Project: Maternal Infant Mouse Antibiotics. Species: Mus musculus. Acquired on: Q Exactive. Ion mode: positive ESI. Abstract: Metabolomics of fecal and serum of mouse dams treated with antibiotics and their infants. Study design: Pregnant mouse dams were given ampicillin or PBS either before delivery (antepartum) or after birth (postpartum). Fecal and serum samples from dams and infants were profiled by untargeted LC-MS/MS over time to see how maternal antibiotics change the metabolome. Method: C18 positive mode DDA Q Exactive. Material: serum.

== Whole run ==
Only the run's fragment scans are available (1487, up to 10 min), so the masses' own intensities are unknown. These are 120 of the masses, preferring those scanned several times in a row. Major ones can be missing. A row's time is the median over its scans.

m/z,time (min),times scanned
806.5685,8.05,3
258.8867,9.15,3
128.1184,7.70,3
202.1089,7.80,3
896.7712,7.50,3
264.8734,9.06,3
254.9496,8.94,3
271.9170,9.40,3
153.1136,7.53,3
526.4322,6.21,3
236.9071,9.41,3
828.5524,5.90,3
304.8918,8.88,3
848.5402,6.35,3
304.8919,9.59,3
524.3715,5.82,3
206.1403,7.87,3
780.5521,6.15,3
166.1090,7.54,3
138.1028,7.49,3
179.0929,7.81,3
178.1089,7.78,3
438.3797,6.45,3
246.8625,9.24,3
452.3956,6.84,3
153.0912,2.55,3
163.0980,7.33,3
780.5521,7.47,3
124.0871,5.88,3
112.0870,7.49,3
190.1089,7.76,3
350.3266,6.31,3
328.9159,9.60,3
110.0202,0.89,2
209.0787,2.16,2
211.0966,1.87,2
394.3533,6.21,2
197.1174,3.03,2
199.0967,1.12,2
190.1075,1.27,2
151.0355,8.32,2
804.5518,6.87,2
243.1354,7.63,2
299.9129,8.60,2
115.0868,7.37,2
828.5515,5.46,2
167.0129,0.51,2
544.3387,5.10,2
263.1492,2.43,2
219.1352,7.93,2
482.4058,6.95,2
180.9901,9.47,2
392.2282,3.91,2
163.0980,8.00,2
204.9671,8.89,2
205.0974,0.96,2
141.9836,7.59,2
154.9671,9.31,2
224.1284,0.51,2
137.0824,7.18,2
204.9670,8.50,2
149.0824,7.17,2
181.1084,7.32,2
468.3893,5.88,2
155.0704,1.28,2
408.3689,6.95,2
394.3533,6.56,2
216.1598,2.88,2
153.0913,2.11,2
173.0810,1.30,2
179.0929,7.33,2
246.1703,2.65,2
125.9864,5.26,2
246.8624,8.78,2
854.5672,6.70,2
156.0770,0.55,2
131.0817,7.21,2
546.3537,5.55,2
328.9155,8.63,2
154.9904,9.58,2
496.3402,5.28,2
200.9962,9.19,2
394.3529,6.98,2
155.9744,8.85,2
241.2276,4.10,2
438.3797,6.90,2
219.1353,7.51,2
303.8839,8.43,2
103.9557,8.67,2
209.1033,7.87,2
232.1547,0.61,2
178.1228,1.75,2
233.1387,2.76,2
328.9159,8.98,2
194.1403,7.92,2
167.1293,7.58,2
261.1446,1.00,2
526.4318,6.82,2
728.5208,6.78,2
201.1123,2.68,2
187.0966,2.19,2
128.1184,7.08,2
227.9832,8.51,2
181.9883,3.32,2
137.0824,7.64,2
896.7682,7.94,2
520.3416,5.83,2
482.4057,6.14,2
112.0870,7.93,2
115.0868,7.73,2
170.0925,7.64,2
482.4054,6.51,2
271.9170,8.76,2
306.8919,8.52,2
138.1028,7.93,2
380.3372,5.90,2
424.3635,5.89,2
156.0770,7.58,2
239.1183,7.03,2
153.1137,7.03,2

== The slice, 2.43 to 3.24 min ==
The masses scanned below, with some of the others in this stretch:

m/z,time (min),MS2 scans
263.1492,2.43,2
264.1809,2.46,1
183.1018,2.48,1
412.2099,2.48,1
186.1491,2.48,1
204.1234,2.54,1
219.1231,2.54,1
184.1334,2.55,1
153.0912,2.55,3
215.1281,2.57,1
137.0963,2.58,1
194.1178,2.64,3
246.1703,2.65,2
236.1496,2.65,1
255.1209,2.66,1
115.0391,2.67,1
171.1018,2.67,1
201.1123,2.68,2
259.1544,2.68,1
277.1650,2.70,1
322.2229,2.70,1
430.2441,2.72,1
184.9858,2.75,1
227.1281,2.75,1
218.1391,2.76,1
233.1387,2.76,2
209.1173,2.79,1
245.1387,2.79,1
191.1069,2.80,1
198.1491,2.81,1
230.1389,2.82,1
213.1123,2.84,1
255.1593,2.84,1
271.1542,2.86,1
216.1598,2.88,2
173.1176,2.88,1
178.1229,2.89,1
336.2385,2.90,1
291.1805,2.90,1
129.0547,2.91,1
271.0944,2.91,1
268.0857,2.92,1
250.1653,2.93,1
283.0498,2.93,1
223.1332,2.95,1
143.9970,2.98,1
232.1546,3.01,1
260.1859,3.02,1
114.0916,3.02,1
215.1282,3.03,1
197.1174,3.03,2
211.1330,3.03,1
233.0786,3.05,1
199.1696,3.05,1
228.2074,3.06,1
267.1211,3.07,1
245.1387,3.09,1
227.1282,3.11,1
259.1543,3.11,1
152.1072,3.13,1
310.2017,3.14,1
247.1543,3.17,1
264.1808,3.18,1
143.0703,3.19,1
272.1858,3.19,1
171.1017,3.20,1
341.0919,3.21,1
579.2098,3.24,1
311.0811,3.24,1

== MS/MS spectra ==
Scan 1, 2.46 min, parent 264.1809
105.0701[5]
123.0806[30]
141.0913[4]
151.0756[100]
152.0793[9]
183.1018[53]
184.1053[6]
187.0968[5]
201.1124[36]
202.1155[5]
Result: Likely formula C12H22O5 ([M+NH4]+, ion C12H26NO5+).
Annotated peaks:
201.1124: C10H17O4+
187.0968: C9H15O4+
183.1018: C10H15O3+
151.0756: C9H11O2+
141.0913: C8H13O2+
123.0806: C8H11O+
105.0701: C8H9+

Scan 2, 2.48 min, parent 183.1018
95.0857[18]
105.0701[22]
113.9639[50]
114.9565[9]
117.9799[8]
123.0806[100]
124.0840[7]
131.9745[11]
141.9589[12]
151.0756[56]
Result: Ion formula C10H15O3+; adduct and structure open. Another ion of the same compound would help confirm this.
Annotated peaks:
151.0756: C9H11O2+ (CH4O lost)
123.0806: C8H11O+ (C2H4O2 lost)
105.0701: C8H9+ (C2H6O3 lost)
95.0857: C7H11+ (C3H4O3 lost)

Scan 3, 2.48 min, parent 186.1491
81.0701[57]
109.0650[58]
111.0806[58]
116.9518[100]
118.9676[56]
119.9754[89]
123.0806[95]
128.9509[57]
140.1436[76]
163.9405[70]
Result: Ion formula C10H20NO2+; adduct and structure open. Much of the strong signal is not assigned to this ion.

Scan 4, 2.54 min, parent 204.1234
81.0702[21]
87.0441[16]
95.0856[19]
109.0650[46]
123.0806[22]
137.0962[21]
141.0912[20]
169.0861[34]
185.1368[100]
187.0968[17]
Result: Tentative composition C9H18NO4+.
Annotated peaks:
187.0968: C9H15O4+ (NH3 lost)
169.0861: C9H13O3+ (H2O + NH3 lost)
141.0912: C8H13O2+ (CH5NO2 lost)
123.0806: C8H11O+
109.0650: C7H9O+
95.0856: C7H11+
87.0441: C4H7O2+
81.0702: C6H9+

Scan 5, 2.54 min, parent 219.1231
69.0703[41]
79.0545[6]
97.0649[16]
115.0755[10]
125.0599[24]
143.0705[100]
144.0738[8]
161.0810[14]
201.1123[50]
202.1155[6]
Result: Likely formula C10H18O5 ([M+H]+, ion C10H19O5+). Likely class: Hydroxy acids and derivatives.
Annotated peaks:
201.1123: C10H17O4+ (H2O lost)
161.0810: C7H13O4+ (C3H6O lost)
143.0705: C7H11O3+ (C3H8O2 lost)
125.0599: C7H9O2+
115.0755: C6H11O2+
97.0649: C6H9O+
79.0545: C6H7+
69.0703: C5H9+
Possible structures for C10H18O5 [M+H]+ (probability):
7-(3-hydroxypropoxy)-7-oxoheptanoic acid, O=C(O)CCCCCC(=O)OCCCO (in silico) 0.14
CC(O)COC(=O)CCCCCC(=O)O (in silico) 0.03
none of these 0.83

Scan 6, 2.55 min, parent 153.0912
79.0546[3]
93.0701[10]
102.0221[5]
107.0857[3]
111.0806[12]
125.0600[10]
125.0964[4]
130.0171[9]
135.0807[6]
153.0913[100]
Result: Ion formula C9H13O2+; adduct and structure open.
Annotated peaks:
153.0913: C9H13O2+ precursor
135.0807: C9H11O+ (H2O lost)
125.0964: C8H13O+ (CO lost)
125.0600: C7H9O2+ (C2H4 lost)
111.0806: C7H11O+ (C2H2O lost)
107.0857: C8H11+ (CH2O2 lost)
93.0701: C7H9+ (C2H4O2 lost)
79.0546: C6H7+ (C3H6O2 lost)

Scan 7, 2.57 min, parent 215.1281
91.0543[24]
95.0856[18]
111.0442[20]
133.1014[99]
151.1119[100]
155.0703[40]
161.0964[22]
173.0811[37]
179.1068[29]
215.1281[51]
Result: Ion formula C11H19O4+; adduct and structure open.
Annotated peaks:
215.1281: C11H19O4+ precursor
179.1068: C11H15O2+ (2 H2O lost)
173.0811: C8H13O4+ (C3H6 lost)
161.0964: C11H13O+ (3 H2O lost)
155.0703: C8H11O3+ (C3H8O lost)
151.1119: C10H15O+ (CH2O2 + H2O lost)
133.1014: C10H13+
111.0442: C6H7O2+
95.0856: C7H11+
91.0543: C7H7+

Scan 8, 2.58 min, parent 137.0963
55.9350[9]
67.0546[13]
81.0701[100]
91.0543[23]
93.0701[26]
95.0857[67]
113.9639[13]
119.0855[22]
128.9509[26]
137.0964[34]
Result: Ion formula C9H13O+; adduct and structure open.
Annotated peaks:
137.0964: C9H13O+ precursor
119.0855: C9H11+ (H2O lost)
95.0857: C7H11+ (C2H2O lost)
93.0701: C7H9+ (C2H4O lost)
91.0543: C7H7+ (C2H6O lost)
81.0701: C6H9+ (C3H4O lost)
67.0546: C5H7+ (C4H6O lost)

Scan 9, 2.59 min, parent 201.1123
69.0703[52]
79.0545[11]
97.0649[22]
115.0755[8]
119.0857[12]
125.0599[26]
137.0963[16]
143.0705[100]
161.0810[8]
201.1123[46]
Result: Ion formula C10H17O4+; adduct and structure open. Possibly formed in the source.
Annotated peaks:
201.1123: C10H17O4+ precursor
161.0810: C7H13O4+ (C3H4 lost)
143.0705: C7H11O3+ (C3H6O lost)
137.0963: C9H13O+ (CH2O2 + H2O lost)
125.0599: C7H9O2+ (C3H8O2 lost)
119.0857: C9H11+
115.0755: C6H11O2+ (C4H6O2 lost)
97.0649: C6H9O+
79.0545: C6H7+
69.0703: C5H9+

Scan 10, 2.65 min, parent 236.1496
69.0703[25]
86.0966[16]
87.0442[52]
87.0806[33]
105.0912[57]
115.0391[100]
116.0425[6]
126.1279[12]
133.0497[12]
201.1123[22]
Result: Ion formula C10H22NO5+; adduct and structure open.
Annotated peaks:
201.1123: C10H17O4+ (H2O + NH3 lost)
133.0497: C5H9O4+
115.0391: C5H7O3+
105.0912: C5H13O2+
87.0806: C5H11O+
87.0442: C4H7O2+
69.0703: C5H9+

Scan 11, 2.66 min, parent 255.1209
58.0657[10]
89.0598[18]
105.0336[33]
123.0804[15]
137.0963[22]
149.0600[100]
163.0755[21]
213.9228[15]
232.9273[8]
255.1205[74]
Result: Likely formula C11H20O5 ([M+Na]+, ion C11H20NaO5+). Another ion of the same compound would help confirm this.
Annotated peaks:
255.1205: C11H20NaO5+ precursor
163.0755: C10H11O2+
149.0600: C9H9O2+
137.0963: C9H13O+
123.0804: C8H11O+
105.0336: C7H5O+
89.0598: C4H9O2+

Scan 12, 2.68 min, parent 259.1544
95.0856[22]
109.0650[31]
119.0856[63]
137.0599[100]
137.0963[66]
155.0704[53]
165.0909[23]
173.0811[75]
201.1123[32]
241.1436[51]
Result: Ion formula C13H23O5+; adduct and structure open. A better scan would help confirm this.
Annotated peaks:
241.1436: C13H21O4+ (H2O lost)
201.1123: C10H17O4+ (C3H6O lost)
173.0811: C8H13O4+ (C5H10O lost)
165.0909: C10H13O2+
155.0704: C8H11O3+
137.0963: C9H13O+
137.0599: C8H9O2+
119.0856: C9H11+
109.0650: C7H9O+
95.0856: C7H11+

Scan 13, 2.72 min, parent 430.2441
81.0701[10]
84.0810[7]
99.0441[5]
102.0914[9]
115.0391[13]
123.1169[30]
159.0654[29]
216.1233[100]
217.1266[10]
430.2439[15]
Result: Likely formula C21H35NO8 ([M+H]+, ion C21H36NO8+). Likely class: Carboxylic acids and derivatives.
Annotated peaks:
430.2439: C21H36NO8+ precursor
216.1233: C10H18NO4+
159.0654: C7H11O4+
123.1169: C9H15+
115.0391: C5H7O3+
102.0914: C5H12NO+
99.0441: C5H7O2+
84.0810: C5H10N+
81.0701: C6H9+
Possible structures for C21H35NO8 [M+H]+ (probability):
COC(=O)CCC(=O)OCCN1C(C)(C)CC(OC(=O)CCC(=O)OC)CC1(C)C 0.58
none of these 0.42

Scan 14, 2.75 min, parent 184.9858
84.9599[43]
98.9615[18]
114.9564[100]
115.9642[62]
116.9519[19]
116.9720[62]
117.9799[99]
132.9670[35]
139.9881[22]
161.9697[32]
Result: Likely inorganic or metal-containing ion.

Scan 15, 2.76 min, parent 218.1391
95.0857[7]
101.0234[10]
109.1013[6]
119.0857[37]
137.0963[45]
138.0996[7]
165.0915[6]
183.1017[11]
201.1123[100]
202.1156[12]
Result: Ion formula C10H20NO4+; adduct and structure open.
Annotated peaks:
201.1123: C10H17O4+ (NH3 lost)
183.1017: C10H15O3+ (H2O + NH3 lost)
165.0915: C10H13O2+ (2 H2O + NH3 lost)
137.0963: C9H13O+
119.0857: C9H11+
109.1013: C8H13+
101.0234: C4H5O3+
95.0857: C7H11+

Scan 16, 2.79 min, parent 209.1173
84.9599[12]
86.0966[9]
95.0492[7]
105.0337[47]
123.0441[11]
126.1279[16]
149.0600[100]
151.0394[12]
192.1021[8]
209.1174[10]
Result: Likely formula C12H16O3 ([M+H]+, ion C12H17O3+).
Annotated peaks:
209.1174: C12H17O3+ precursor
151.0394: C8H7O3+ (C4H10 lost)
149.0600: C9H9O2+ (C3H8O lost)
123.0441: C7H7O2+ (C5H10O lost)
105.0337: C7H5O+
95.0492: C6H7O+

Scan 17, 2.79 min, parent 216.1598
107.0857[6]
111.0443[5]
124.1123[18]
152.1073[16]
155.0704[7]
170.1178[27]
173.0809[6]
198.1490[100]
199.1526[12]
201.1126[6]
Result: Likely formula C11H21NO3 ([M+H]+, ion C11H22NO3+).
Annotated peaks:
198.1490: C11H20NO2+ (H2O lost)
170.1178: C9H16NO2+ (C2H6O lost)
152.1073: C9H14NO+
124.1123: C8H14N+ (C3H8O3 lost)
111.0443: C6H7O2+
107.0857: C8H11+
Possible structures for C11H21NO3 [M+H]+ (probability):
9-(ethylamino)-9-oxononanoic acid, CCNC(=O)CCCCCCCC(=O)O (in silico) 0.08
CN(C)C(=O)CCCCCCCC(=O)O (in silico) 0.04
none of these 0.88

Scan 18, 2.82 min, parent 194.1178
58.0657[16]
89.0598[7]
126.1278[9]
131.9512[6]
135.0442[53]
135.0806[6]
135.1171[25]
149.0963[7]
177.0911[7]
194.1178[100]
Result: Ion formula C11H16NO2+; adduct and structure open.
Annotated peaks:
194.1178: C11H16NO2+ precursor
177.0911: C11H13O2+ (NH3 lost)
149.0963: C10H13O+ (CH3NO lost)
135.1171: C10H15+ (CHNO2 lost)
135.0806: C9H11O+ (C2H5NO lost)
135.0442: C8H7O2+ (C3H9N lost)
58.0657: C3H8N+
Possible structures (probability):
(3-carboxyphenyl)methyl-trimethylazanium, C[N+](C)(C)Cc1cccc(C(=O)O)c1 as [M]+ 0.22
(4-carboxyphenyl)methyl-trimethylazanium, C[N+](C)(C)Cc1ccc(C(=O)O)cc1 as [M]+ 0.17
1,3-Benzodioxolylbutanamine, CCC(N)Cc1ccc2c(c1)OCO2 as [M+H]+ 0.11
C[N+](C)(C)CC(=O)c1ccc(O)cc1 as [M]+ (in silico) 0.03
none of these 0.47

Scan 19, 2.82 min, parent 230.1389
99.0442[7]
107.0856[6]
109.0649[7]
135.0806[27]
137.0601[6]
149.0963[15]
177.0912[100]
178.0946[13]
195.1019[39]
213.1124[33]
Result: Ion formula C11H20NO4+; adduct and structure open.
Annotated peaks:
213.1124: C11H17O4+ (NH3 lost)
195.1019: C11H15O3+ (H2O + NH3 lost)
177.0912: C11H13O2+ (2 H2O + NH3 lost)
149.0963: C10H13O+
137.0601: C8H9O2+
135.0806: C9H11O+
109.0649: C7H9O+
107.0856: C8H11+
99.0442: C5H7O2+

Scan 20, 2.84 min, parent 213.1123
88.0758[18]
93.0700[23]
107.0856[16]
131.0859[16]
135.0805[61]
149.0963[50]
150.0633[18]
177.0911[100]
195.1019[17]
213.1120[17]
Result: Likely formula C11H16O4 ([M+H]+, ion C11H17O4+).
Annotated peaks:
213.1120: C11H17O4+ precursor
195.1019: C11H15O3+ (H2O lost)
177.0911: C11H13O2+ (2 H2O lost)
149.0963: C10H13O+ (CH2O2 + H2O lost)
135.0805: C9H11O+ (C2H6O3 lost)
131.0859: C10H11+
107.0856: C8H11+
93.0700: C7H9+

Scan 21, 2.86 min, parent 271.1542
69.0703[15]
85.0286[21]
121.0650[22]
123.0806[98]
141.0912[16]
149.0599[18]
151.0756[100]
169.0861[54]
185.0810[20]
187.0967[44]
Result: Ion formula C14H23O5+; adduct and structure open.
Annotated peaks:
187.0967: C9H15O4+ (C5H8O lost)
185.0810: C9H13O4+ (C5H10O lost)
169.0861: C9H13O3+
151.0756: C9H11O2+
149.0599: C9H9O2+
141.0912: C8H13O2+
123.0806: C8H11O+
121.0650: C8H9O+
85.0286: C4H5O2+
69.0703: C5H9+

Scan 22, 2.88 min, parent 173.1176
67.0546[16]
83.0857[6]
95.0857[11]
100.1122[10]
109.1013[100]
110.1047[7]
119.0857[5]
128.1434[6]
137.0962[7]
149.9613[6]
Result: Likely formula C9H16O3 ([M+H]+, ion C9H17O3+).
Annotated peaks:
137.0962: C9H13O+ (2 H2O lost)
119.0857: C9H11+ (3 H2O lost)
109.1013: C8H13+ (CH2O2 + H2O lost)
95.0857: C7H11+ (C2H6O3 lost)
83.0857: C6H11+ (C3H6O3 lost)
67.0546: C5H7+

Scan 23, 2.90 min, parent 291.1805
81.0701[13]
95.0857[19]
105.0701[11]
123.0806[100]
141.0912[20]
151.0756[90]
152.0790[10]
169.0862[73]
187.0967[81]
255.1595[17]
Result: Likely formula C14H26O6 ([M+H]+, ion C14H27O6+).
Annotated peaks:
255.1595: C14H23O4+ (2 H2O lost)
187.0967: C9H15O4+
151.0756: C9H11O2+
141.0912: C8H13O2+
123.0806: C8H11O+
105.0701: C8H9+
95.0857: C7H11+
81.0701: C6H9+

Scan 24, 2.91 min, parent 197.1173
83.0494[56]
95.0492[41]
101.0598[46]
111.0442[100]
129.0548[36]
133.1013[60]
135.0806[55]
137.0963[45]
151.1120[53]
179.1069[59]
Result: Ion formula C11H17O3+; adduct and structure open.
Annotated peaks:
179.1069: C11H15O2+ (H2O lost)
151.1120: C10H15O+ (CH2O2 lost)
137.0963: C9H13O+ (C2H4O2 lost)
135.0806: C9H11O+ (C2H6O2 lost)
133.1013: C10H13+ (CH2O2 + H2O lost)
129.0548: C6H9O3+ (C5H8 lost)
111.0442: C6H7O2+ (C5H10O lost)
101.0598: C5H9O2+ (C6H8O lost)
95.0492: C6H7O+
83.0494: C5H7O+

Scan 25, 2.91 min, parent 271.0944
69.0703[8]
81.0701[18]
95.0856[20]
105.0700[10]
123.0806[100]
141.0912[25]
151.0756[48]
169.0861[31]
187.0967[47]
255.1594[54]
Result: Tentatively 8-(3-hydroxypropoxy)-8-oxooctanoic acid, O=C(O)CCCCCCC(=O)OCCCO or a related isomer (C11H20O5, [M+K]+). Another ion of the same compound would help confirm this.
Annotated peaks:
187.0967: C9H15O4+ (C2H5KO lost)
169.0861: C9H13O3+
151.0756: C9H11O2+
141.0912: C8H13O2+
123.0806: C8H11O+
105.0700: C8H9+
95.0856: C7H11+
81.0701: C6H9+
69.0703: C5H9+

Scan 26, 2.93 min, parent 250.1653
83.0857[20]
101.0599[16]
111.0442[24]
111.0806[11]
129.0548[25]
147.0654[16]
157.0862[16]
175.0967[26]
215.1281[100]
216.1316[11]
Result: Comes out with scan 25, and the two masses fit one molecule, C11H20O5, as [M+K]+ there and [M+NH4]+ here. The ion is then C11H24NO5+.
Annotated peaks:
215.1281: C11H19O4+ (H2O + NH3 lost)
175.0967: C8H15O4+ (C3H9NO lost)
157.0862: C8H13O3+
147.0654: C6H11O4+
129.0548: C6H9O3+
111.0806: C7H11O+
111.0442: C6H7O2+
101.0599: C5H9O2+
83.0857: C6H11+

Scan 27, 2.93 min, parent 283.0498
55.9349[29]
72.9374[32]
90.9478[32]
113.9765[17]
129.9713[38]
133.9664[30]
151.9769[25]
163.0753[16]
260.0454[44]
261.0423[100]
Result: Likely inorganic or metal-containing ion.

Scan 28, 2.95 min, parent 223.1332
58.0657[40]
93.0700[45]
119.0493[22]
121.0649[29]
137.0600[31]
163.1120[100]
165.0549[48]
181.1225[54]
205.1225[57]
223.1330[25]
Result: Likely formula C13H18O3 ([M+H]+, ion C13H19O3+).
Annotated peaks:
223.1330: C13H19O3+ precursor
205.1225: C13H17O2+ (H2O lost)
181.1225: C11H17O2+ (C2H2O lost)
165.0549: C9H9O3+ (C4H10 lost)
163.1120: C11H15O+ (C2H4O2 lost)
137.0600: C8H9O2+ (C5H10O lost)
121.0649: C8H9O+
119.0493: C8H7O+
93.0700: C7H9+

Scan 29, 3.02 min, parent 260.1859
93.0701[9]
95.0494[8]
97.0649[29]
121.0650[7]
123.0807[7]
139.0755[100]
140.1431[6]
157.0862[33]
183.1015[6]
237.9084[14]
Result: Likely formula C13H22O4 ([M+NH4]+, ion C13H26NO4+).
Annotated peaks:
183.1015: C10H15O3+
157.0862: C8H13O3+
139.0755: C8H11O2+
123.0807: C8H11O+
121.0650: C8H9O+
97.0649: C6H9O+
95.0494: C6H7O+
93.0701: C7H9+

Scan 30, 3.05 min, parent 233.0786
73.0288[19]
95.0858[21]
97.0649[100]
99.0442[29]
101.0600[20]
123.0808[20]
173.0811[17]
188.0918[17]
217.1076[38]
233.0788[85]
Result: Likely formula C11H14O4 ([M+Na]+, ion C11H14NaO4+). Likely class: Benzene and substituted derivatives. Another ion of the same compound would help confirm this.
Annotated peaks:
233.0788: C11H14NaO4+ precursor
173.0811: C8H13O4+ (C3HNa lost)
123.0808: C8H11O+
101.0600: C5H9O2+
99.0442: C5H7O2+
97.0649: C6H9O+
95.0858: C7H11+
73.0288: C3H5O2+

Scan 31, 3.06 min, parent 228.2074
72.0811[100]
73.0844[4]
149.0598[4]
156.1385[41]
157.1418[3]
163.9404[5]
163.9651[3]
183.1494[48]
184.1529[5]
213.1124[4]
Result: Ion formula C12H26N3O+; adduct and structure open.
Annotated peaks:
183.1494: C10H19N2O+ (C2H7N lost)
156.1385: C9H18NO+ (C3H8N2 lost)
72.0811: C4H10N+

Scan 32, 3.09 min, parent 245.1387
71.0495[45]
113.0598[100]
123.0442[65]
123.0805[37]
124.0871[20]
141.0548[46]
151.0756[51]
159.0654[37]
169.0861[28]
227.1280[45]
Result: Likely formula C12H20O5 ([M+H]+, ion C12H21O5+).
Annotated peaks:
227.1280: C12H19O4+ (H2O lost)
169.0861: C9H13O3+ (C3H8O2 lost)
159.0654: C7H11O4+ (C5H10O lost)
151.0756: C9H11O2+
141.0548: C7H9O3+
123.0805: C8H11O+
123.0442: C7H7O2+
113.0598: C6H9O2+
71.0495: C4H7O+

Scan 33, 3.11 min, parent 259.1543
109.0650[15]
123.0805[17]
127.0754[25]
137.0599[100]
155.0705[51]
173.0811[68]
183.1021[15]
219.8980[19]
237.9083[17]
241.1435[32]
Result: Likely formula C13H22O5 ([M+H]+, ion C13H23O5+).
Annotated peaks:
241.1435: C13H21O4+ (H2O lost)
183.1021: C10H15O3+ (C3H8O2 lost)
173.0811: C8H13O4+ (C5H10O lost)
155.0705: C8H11O3+
137.0599: C8H9O2+
127.0754: C7H11O2+
123.0805: C8H11O+
109.0650: C7H9O+

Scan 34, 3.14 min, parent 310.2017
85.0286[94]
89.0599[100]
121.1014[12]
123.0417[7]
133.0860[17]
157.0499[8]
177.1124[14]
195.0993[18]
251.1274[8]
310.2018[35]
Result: [M+H]+ of CAR 10:3, C17H27NO4 (rule-based lipid annotation).
Annotated peaks:
310.2018: C17H28NO4+ precursor
251.1274: C14H19O4+ (C3H9N lost)
157.0499: C7H9O4+
121.1014: C9H13+
85.0286: C4H5O2+

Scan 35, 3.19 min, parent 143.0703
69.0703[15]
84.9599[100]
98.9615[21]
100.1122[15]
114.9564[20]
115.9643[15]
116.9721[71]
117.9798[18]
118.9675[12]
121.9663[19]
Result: Likely formula C7H10O3 ([M+H]+, ion C7H11O3+). Much of the strong signal is not assigned to this ion.

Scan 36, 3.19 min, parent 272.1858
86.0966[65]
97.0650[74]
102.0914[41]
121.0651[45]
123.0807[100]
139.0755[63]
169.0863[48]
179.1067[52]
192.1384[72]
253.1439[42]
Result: Ion formula C14H26NO4+; adduct and structure open.
Annotated peaks:
192.1384: C12H18NO+
179.1067: C11H15O2+
169.0863: C9H13O3+
139.0755: C8H11O2+
123.0807: C8H11O+
121.0651: C8H9O+
97.0650: C6H9O+

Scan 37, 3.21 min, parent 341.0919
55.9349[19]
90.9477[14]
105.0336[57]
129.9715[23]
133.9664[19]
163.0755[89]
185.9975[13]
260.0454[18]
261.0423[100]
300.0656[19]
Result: Likely iron adduct ion: FeC14H23NO5+.

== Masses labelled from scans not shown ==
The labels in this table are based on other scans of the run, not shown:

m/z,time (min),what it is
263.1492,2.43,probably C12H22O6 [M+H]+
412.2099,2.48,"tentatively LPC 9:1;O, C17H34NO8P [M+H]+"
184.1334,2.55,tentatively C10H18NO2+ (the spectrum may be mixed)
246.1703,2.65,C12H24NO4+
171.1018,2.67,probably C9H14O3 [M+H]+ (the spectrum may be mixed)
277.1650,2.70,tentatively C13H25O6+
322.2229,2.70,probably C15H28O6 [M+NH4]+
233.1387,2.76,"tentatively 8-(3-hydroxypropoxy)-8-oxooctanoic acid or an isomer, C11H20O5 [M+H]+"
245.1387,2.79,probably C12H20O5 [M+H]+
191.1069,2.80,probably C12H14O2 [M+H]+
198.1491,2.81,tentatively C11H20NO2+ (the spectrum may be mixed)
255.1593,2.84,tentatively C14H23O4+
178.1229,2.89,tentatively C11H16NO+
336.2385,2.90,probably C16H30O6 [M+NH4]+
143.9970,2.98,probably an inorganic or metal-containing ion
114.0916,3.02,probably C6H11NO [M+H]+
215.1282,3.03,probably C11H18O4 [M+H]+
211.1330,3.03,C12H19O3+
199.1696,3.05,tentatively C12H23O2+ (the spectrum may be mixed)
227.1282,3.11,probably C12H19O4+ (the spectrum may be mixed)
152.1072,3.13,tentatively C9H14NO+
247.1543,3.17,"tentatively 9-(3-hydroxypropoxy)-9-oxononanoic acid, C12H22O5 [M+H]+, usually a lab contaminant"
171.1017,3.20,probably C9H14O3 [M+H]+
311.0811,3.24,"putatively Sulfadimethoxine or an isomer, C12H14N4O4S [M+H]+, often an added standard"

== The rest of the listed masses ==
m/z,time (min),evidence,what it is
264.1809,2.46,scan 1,probably C12H22O5 [M+NH4]+
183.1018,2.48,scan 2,probably C10H15O3+
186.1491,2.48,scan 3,probably C10H20NO2+ (the spectrum may be mixed)
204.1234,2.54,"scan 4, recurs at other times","tentatively C9H18NO4+ (perhaps background, or a peak's tail)"
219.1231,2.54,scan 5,probably C10H18O5 [M+H]+
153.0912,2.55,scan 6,C9H13O2+
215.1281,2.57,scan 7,C11H19O4+
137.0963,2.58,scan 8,C9H13O+
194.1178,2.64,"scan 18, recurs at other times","C11H16NO2+ (perhaps background, or a peak's tail)"
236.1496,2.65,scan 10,C10H22NO5+
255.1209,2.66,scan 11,probably C11H20O5 [M+Na]+
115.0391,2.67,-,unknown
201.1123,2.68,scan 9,C10H17O4+
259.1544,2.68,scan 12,probably C13H23O5+
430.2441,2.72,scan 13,probably C21H35NO8 [M+H]+
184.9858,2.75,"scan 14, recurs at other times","probably an inorganic or metal-containing ion (perhaps background, or a peak's tail)"
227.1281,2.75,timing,probably [M+H-H2O]+ of the molecule that gives 245.1387 (C12H20O5)
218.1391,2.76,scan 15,C10H20NO4+
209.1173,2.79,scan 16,probably C12H16O3 [M+H]+
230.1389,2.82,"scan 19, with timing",probably [M+NH4]+ of the molecule that gives 213.1123 (C11H16O4)
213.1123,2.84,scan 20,probably C11H16O4 [M+H]+
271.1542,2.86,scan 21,C14H23O5+
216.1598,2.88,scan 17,probably C11H21NO3 [M+H]+
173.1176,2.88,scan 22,probably C9H16O3 [M+H]+
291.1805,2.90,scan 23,probably C14H26O6 [M+H]+
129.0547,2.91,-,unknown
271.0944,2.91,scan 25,"tentatively 8-(3-hydroxypropoxy)-8-oxooctanoic acid or an isomer, C11H20O5 [M+K]+"
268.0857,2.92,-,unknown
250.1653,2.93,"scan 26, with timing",probably [M+NH4]+ of the molecule that gives 271.0944 (tentatively 8-(3-hydroxypropoxy)-8-oxooctanoic acid or an isomer)
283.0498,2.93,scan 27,probably an inorganic or metal-containing ion
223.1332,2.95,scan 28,probably C13H18O3 [M+H]+
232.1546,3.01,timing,probably [M+NH4]+ of the molecule that gives 215.1282 (C11H18O4)
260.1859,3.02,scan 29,probably C13H22O4 [M+NH4]+
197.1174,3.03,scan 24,C11H17O3+
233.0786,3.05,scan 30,probably C11H14O4 [M+Na]+
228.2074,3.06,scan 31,C12H26N3O+
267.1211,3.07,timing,probably [M+Na]+ of the molecule that gives 245.1387 (C12H20O5)
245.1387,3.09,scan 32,probably C12H20O5 [M+H]+
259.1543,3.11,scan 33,probably C13H22O5 [M+H]+
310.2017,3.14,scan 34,"CAR 10:3, C17H27NO4 [M+H]+"
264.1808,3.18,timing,"probably [M+NH4]+ of the molecule that gives 247.1543 (tentatively 9-(3-hydroxypropoxy)-9-oxononanoic acid), usually a lab contaminant"
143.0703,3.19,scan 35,probably C7H10O3 [M+H]+ (the spectrum may be mixed)
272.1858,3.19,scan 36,C14H26NO4+
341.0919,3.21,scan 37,probably an iron adduct ion
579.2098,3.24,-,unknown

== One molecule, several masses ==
- At 2.79 min, 2 masses probably come from one molecule, C12H20O5: 245.1387 [M+H]+ and 227.1281 [M+H-H2O]+.
- At 2.84 min, 2 masses probably come from one molecule, C11H16O4: 213.1123 [M+H]+ and 230.1389 [M+NH4]+.
- At 2.91 min, 2 masses probably come from one molecule, tentatively 8-(3-hydroxypropoxy)-8-oxooctanoic acid or an isomer (C11H20O5): 271.0944 [M+K]+ and 250.1653 [M+NH4]+.
- At 3.03 min, 2 masses probably come from one molecule, C11H18O4: 215.1282 [M+H]+ and 232.1546 [M+NH4]+.
- At 3.09 min, 2 masses probably come from one molecule, C12H20O5: 245.1387 [M+H]+ and 267.1211 [M+Na]+.
- At 3.17 min, 2 masses probably come from one molecule, tentatively 9-(3-hydroxypropoxy)-9-oxononanoic acid (C12H22O5), usually a lab contaminant: 247.1543 [M+H]+ and 264.1808 [M+NH4]+.